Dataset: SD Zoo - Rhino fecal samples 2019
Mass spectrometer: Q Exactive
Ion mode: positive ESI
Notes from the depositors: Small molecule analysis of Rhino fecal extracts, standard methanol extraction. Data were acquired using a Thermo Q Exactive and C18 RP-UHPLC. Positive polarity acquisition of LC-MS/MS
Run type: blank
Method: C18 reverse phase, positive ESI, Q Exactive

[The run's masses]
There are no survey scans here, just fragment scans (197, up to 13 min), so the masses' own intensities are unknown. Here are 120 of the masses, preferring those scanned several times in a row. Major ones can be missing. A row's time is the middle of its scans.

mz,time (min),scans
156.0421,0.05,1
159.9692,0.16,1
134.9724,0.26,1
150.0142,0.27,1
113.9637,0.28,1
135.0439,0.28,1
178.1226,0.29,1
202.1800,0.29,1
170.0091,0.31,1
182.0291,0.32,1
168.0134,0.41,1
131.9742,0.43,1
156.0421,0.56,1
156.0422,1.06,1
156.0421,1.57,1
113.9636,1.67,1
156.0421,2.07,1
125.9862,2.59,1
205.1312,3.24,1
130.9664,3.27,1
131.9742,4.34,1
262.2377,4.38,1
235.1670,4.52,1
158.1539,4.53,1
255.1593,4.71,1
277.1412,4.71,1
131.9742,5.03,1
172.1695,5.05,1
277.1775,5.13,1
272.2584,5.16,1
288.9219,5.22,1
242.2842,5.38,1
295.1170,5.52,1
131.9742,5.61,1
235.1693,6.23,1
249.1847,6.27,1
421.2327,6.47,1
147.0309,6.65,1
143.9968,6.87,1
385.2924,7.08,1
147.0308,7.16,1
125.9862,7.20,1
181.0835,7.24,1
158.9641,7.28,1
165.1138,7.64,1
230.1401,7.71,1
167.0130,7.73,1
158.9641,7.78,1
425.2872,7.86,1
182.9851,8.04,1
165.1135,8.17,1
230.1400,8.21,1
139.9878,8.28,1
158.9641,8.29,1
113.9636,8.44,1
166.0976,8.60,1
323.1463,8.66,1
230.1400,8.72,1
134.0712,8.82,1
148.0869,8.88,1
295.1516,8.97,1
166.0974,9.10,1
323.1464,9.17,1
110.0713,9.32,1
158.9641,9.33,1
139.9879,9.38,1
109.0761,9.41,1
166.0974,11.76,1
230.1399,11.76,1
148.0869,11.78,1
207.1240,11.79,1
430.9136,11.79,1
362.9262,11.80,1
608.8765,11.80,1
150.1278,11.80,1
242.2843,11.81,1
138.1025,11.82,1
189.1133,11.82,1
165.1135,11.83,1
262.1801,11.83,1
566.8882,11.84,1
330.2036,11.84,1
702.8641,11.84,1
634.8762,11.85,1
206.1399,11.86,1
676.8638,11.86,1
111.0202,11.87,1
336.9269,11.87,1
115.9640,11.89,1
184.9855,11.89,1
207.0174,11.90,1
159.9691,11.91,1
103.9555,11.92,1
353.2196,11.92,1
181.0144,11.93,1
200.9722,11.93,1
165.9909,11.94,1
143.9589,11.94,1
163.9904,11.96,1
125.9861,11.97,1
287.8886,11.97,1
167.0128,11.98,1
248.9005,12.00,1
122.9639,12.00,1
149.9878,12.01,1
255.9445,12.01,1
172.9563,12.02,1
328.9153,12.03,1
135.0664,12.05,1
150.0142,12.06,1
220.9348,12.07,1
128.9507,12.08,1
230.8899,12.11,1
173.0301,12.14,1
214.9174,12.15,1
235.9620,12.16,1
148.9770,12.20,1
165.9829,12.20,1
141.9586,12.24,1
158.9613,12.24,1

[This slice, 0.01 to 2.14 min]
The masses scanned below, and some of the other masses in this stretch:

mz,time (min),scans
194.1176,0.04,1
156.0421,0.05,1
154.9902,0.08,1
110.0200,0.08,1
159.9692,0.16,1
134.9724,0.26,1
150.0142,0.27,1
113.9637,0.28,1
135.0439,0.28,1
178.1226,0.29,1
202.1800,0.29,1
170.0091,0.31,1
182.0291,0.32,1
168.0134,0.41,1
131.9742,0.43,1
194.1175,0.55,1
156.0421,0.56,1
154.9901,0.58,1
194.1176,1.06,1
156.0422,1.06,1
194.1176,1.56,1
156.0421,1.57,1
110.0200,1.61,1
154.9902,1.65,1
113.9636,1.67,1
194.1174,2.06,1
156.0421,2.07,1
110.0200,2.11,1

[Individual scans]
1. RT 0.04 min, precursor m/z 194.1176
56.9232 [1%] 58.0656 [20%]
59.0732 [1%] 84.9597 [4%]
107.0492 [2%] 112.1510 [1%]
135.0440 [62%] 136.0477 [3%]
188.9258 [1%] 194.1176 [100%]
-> Tentatively (4-carboxyphenyl)methyl-trimethylazanium, C[N+](C)(C)Cc1ccc(C(=O)O)cc1 (C11H16NO2, [M]+). Estimated probability 0.57.
Peak assignments: 58.0656 C3H8N+ (C8H8O2 lost) | 135.0440 C8H7O2+ (C3H9N lost) | 194.1176 C11H16NO2+ precursor
Possible structures for C11H16NO2 [M]+ (probability): (4-carboxyphenyl)methyl-trimethylazanium, C[N+](C)(C)Cc1ccc(C(=O)O)cc1, p=0.57 | (3-carboxyphenyl)methyl-trimethylazanium, C[N+](C)(C)Cc1cccc(C(=O)O)c1, p=0.06 | none of these, p=0.37

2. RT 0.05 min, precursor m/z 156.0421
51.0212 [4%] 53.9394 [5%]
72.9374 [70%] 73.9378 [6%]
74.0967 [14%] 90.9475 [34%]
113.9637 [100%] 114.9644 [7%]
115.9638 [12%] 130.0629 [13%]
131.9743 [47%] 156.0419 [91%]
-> Reads as inorganic or metal-containing ion. A better scan would help confirm this. Estimated probability 0.78.

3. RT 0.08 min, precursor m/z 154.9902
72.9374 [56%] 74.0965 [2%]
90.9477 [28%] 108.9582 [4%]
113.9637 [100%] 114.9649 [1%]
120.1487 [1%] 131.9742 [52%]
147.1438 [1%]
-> Reads as inorganic or metal-containing ion. Estimated probability 0.80.

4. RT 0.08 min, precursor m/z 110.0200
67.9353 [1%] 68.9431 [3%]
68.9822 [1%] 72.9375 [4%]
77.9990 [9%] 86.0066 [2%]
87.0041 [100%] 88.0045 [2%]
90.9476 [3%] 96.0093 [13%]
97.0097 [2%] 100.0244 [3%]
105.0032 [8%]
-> Reads as inorganic or metal-containing ion. Estimated probability 0.92.

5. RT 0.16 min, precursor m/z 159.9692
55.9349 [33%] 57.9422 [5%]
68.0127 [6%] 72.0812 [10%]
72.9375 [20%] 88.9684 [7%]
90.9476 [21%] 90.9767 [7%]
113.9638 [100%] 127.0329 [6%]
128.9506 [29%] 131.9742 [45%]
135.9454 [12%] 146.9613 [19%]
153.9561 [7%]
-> Reads as inorganic or metal-containing ion. Estimated probability 0.80.

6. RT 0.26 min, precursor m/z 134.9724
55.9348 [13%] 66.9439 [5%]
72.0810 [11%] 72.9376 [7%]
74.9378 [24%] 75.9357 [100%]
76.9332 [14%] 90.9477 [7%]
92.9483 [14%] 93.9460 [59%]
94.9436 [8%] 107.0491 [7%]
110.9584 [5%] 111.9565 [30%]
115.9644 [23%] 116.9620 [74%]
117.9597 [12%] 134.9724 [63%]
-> Reads as inorganic or metal-containing ion. Estimated probability 0.80.

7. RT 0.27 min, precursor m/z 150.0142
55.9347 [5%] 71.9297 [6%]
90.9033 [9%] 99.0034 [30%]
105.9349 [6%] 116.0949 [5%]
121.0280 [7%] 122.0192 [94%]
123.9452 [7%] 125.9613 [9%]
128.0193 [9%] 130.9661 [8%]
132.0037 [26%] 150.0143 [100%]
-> Reads as inorganic or metal-containing ion. A better scan would help confirm this. Estimated probability 0.78.

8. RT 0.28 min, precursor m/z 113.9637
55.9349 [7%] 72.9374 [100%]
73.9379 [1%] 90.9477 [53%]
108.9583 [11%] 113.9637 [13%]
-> Reads as iron adduct ion (FeC2H4NO+). Estimated probability 0.97.

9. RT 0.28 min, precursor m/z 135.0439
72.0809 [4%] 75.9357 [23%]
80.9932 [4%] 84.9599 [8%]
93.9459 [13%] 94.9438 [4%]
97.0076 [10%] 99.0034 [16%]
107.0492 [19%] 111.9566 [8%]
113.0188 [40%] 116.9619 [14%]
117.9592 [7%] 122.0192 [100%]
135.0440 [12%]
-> Ion formula probably C8H7O2+. Possibly formed in the source. Some main peaks are unassigned, so the spectrum may be mixed.

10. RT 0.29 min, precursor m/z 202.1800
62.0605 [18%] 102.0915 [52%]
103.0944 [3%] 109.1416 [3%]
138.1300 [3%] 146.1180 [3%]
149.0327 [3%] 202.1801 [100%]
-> [M+H]+ of C11H23NO2, probably 4-Hydroxy-1-(2-hydroxyethyl)-2,2,6,6-tetramethylpiperidine, CC1(C)CC(O)CC(C)(C)N1CCO. Estimated probability 0.77. Likely class: Piperidines.
Peak assignments: 62.0605 C2H8NO+ (C9H16O lost) | 102.0915 C5H12NO+ (C6H12O lost) | 146.1180 C7H16NO2+ (C4H8 lost) | 202.1801 C11H24NO2+ precursor
Possible structures for C11H23NO2 [M+H]+ (probability): 4-Hydroxy-1-(2-hydroxyethyl)-2,2,6,6-tetramethylpiperidine, CC1(C)CC(O)CC(C)(C)N1CCO, p=0.77 | 1-(2-hydroxyethyl)-2,2,5,6-tetramethylpiperidin-4-ol, CC1C(O)CC(C)(C)N(CCO)C1C, p=0.04 | 1-(2-hydroxyethyl)-2,2,5,5-tetramethylpiperidin-4-ol, CC1(C)CN(CCO)C(C)(C)CC1O, p=0.04 | none of these, p=0.15

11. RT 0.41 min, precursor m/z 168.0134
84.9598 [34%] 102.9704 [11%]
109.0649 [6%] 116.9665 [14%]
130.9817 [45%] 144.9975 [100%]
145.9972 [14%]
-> Reads as inorganic or metal-containing ion. A better scan would help confirm this. Estimated probability 0.78.

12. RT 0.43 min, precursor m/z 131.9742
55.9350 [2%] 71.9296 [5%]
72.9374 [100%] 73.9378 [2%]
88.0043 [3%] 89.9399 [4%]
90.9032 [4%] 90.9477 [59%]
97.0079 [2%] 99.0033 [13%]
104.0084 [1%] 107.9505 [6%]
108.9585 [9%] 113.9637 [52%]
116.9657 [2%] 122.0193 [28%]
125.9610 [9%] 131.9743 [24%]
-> Reads as inorganic or metal-containing ion. Estimated probability 0.80.

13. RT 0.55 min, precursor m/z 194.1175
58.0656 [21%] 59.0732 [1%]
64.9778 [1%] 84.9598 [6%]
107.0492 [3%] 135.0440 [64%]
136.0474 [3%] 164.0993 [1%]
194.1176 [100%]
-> Tentatively (4-carboxyphenyl)methyl-trimethylazanium, C[N+](C)(C)Cc1ccc(C(=O)O)cc1 (C11H16NO2, [M]+). Estimated probability 0.57.
Peak assignments: 58.0656 C3H8N+ (C8H8O2 lost) | 107.0492 C7H7O+ (C4H9NO lost) | 135.0440 C8H7O2+ (C3H9N lost) | 194.1176 C11H16NO2+ precursor
Possible structures for C11H16NO2 [M]+ (probability): (4-carboxyphenyl)methyl-trimethylazanium, C[N+](C)(C)Cc1ccc(C(=O)O)cc1, p=0.57 | (3-carboxyphenyl)methyl-trimethylazanium, C[N+](C)(C)Cc1cccc(C(=O)O)c1, p=0.06 | none of these, p=0.37

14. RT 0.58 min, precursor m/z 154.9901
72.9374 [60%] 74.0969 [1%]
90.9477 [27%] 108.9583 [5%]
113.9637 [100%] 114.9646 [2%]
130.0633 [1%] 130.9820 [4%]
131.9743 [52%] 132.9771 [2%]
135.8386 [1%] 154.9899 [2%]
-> Reads as inorganic or metal-containing ion. Estimated probability 0.80.

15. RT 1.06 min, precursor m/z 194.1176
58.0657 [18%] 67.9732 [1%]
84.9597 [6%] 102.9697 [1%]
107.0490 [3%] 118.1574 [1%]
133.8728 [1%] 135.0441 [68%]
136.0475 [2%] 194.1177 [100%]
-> Tentatively (4-carboxyphenyl)methyl-trimethylazanium, C[N+](C)(C)Cc1ccc(C(=O)O)cc1 (C11H16NO2, [M]+). Estimated probability 0.57.
Peak assignments: 58.0657 C3H8N+ (C8H8O2 lost) | 107.0490 C7H7O+ (C4H9NO lost) | 135.0441 C8H7O2+ (C3H9N lost) | 194.1177 C11H16NO2+ precursor
Possible structures for C11H16NO2 [M]+ (probability): (4-carboxyphenyl)methyl-trimethylazanium, C[N+](C)(C)Cc1ccc(C(=O)O)cc1, p=0.57 | (3-carboxyphenyl)methyl-trimethylazanium, C[N+](C)(C)Cc1cccc(C(=O)O)c1, p=0.06 | none of these, p=0.37

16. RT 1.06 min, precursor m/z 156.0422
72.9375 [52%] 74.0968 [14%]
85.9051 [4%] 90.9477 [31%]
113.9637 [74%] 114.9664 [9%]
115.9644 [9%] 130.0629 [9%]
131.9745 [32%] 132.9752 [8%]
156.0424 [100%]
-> Ion formula probably C8H7NNaO+. This ion alone may not settle the call. Some main peaks are unassigned, so the spectrum may be mixed.

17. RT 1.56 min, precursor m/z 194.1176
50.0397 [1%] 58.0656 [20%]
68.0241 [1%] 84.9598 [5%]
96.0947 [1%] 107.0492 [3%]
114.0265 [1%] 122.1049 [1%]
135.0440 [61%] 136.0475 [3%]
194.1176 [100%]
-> Tentatively (4-carboxyphenyl)methyl-trimethylazanium, C[N+](C)(C)Cc1ccc(C(=O)O)cc1 (C11H16NO2, [M]+). Estimated probability 0.57.
Peak assignments: 58.0656 C3H8N+ (C8H8O2 lost) | 107.0492 C7H7O+ (C4H9NO lost) | 135.0440 C8H7O2+ (C3H9N lost) | 194.1176 C11H16NO2+ precursor
Possible structures for C11H16NO2 [M]+ (probability): (4-carboxyphenyl)methyl-trimethylazanium, C[N+](C)(C)Cc1ccc(C(=O)O)cc1, p=0.57 | (3-carboxyphenyl)methyl-trimethylazanium, C[N+](C)(C)Cc1cccc(C(=O)O)c1, p=0.06 | none of these, p=0.37

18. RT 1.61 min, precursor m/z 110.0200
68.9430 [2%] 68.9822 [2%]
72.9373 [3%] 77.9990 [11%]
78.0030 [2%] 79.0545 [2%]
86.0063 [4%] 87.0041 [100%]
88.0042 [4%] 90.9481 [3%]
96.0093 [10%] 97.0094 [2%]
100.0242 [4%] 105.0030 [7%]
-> Reads as inorganic or metal-containing ion. Estimated probability 0.92.

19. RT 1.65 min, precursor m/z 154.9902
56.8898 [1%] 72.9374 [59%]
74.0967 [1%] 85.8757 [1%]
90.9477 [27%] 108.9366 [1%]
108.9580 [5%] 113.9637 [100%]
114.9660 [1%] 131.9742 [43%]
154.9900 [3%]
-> Reads as inorganic or metal-containing ion. Estimated probability 0.80.

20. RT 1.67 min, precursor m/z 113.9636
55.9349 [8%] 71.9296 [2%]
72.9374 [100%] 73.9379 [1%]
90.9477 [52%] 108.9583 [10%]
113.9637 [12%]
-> Reads as inorganic or metal-containing ion. Estimated probability 0.80.

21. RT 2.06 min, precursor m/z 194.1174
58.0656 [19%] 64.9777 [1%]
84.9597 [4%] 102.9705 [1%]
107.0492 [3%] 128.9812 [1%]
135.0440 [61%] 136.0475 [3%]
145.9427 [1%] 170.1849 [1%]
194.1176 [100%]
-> Tentatively (4-carboxyphenyl)methyl-trimethylazanium, C[N+](C)(C)Cc1ccc(C(=O)O)cc1 (C11H16NO2, [M]+). Estimated probability 0.57.
Peak assignments: 58.0656 C3H8N+ (C8H8O2 lost) | 107.0492 C7H7O+ (C4H9NO lost) | 135.0440 C8H7O2+ (C3H9N lost) | 194.1176 C11H16NO2+ precursor
Possible structures for C11H16NO2 [M]+ (probability): (4-carboxyphenyl)methyl-trimethylazanium, C[N+](C)(C)Cc1ccc(C(=O)O)cc1, p=0.57 | (3-carboxyphenyl)methyl-trimethylazanium, C[N+](C)(C)Cc1cccc(C(=O)O)c1, p=0.06 | none of these, p=0.37

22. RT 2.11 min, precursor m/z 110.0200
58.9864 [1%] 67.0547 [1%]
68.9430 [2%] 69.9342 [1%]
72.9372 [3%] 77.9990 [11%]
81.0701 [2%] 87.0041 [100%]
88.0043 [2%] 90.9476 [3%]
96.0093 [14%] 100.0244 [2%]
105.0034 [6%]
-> Reads as inorganic or metal-containing ion. Estimated probability 0.92.

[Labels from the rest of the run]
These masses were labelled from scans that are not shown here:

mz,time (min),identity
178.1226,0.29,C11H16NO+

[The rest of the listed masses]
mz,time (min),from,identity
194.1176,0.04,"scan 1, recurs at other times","tentatively (4-carboxyphenyl)methyl-trimethylazanium, C11H16NO2 [M]+, usually a lab contaminant (perhaps background, or a peak's tail)"
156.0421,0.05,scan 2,probably an inorganic or metal-containing ion
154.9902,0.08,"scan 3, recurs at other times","probably an inorganic or metal-containing ion (perhaps background, or a peak's tail)"
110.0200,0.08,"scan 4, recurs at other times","probably an inorganic or metal-containing ion (perhaps background, or a peak's tail)"
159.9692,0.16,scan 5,probably an inorganic or metal-containing ion
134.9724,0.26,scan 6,probably an inorganic or metal-containing ion
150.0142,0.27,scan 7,probably an inorganic or metal-containing ion
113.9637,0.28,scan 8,probably an iron adduct ion
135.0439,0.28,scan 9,tentatively C8H7O2+ (the spectrum may be mixed)
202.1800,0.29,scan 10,"likely 4-Hydroxy-1-(2-hydroxyethyl)-2,2,6,6-tetramethylpiperidine, C11H23NO2 [M+H]+, usually a lab contaminant"
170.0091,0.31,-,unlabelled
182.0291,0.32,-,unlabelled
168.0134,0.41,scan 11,probably an inorganic or metal-containing ion
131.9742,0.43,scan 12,probably an inorganic or metal-containing ion
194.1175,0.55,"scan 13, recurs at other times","tentatively (4-carboxyphenyl)methyl-trimethylazanium, C11H16NO2 [M]+, usually a lab contaminant (perhaps background, or a peak's tail)"
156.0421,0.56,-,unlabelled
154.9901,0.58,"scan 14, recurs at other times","probably an inorganic or metal-containing ion (perhaps background, or a peak's tail)"
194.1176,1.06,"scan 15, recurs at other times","tentatively (4-carboxyphenyl)methyl-trimethylazanium, C11H16NO2 [M]+, usually a lab contaminant (perhaps background, or a peak's tail)"
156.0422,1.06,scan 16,tentatively C8H7NNaO+ (the spectrum may be mixed)
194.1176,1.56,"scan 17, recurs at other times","tentatively (4-carboxyphenyl)methyl-trimethylazanium, C11H16NO2 [M]+, usually a lab contaminant (perhaps background, or a peak's tail)"
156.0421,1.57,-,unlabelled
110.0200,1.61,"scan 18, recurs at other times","probably an inorganic or metal-containing ion (perhaps background, or a peak's tail)"
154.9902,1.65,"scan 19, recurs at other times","probably an inorganic or metal-containing ion (perhaps background, or a peak's tail)"
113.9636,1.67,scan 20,probably an inorganic or metal-containing ion
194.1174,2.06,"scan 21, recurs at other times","tentatively (4-carboxyphenyl)methyl-trimethylazanium, C11H16NO2 [M]+, usually a lab contaminant (perhaps background, or a peak's tail)"
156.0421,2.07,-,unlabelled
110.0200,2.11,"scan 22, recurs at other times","probably an inorganic or metal-containing ion (perhaps background, or a peak's tail)"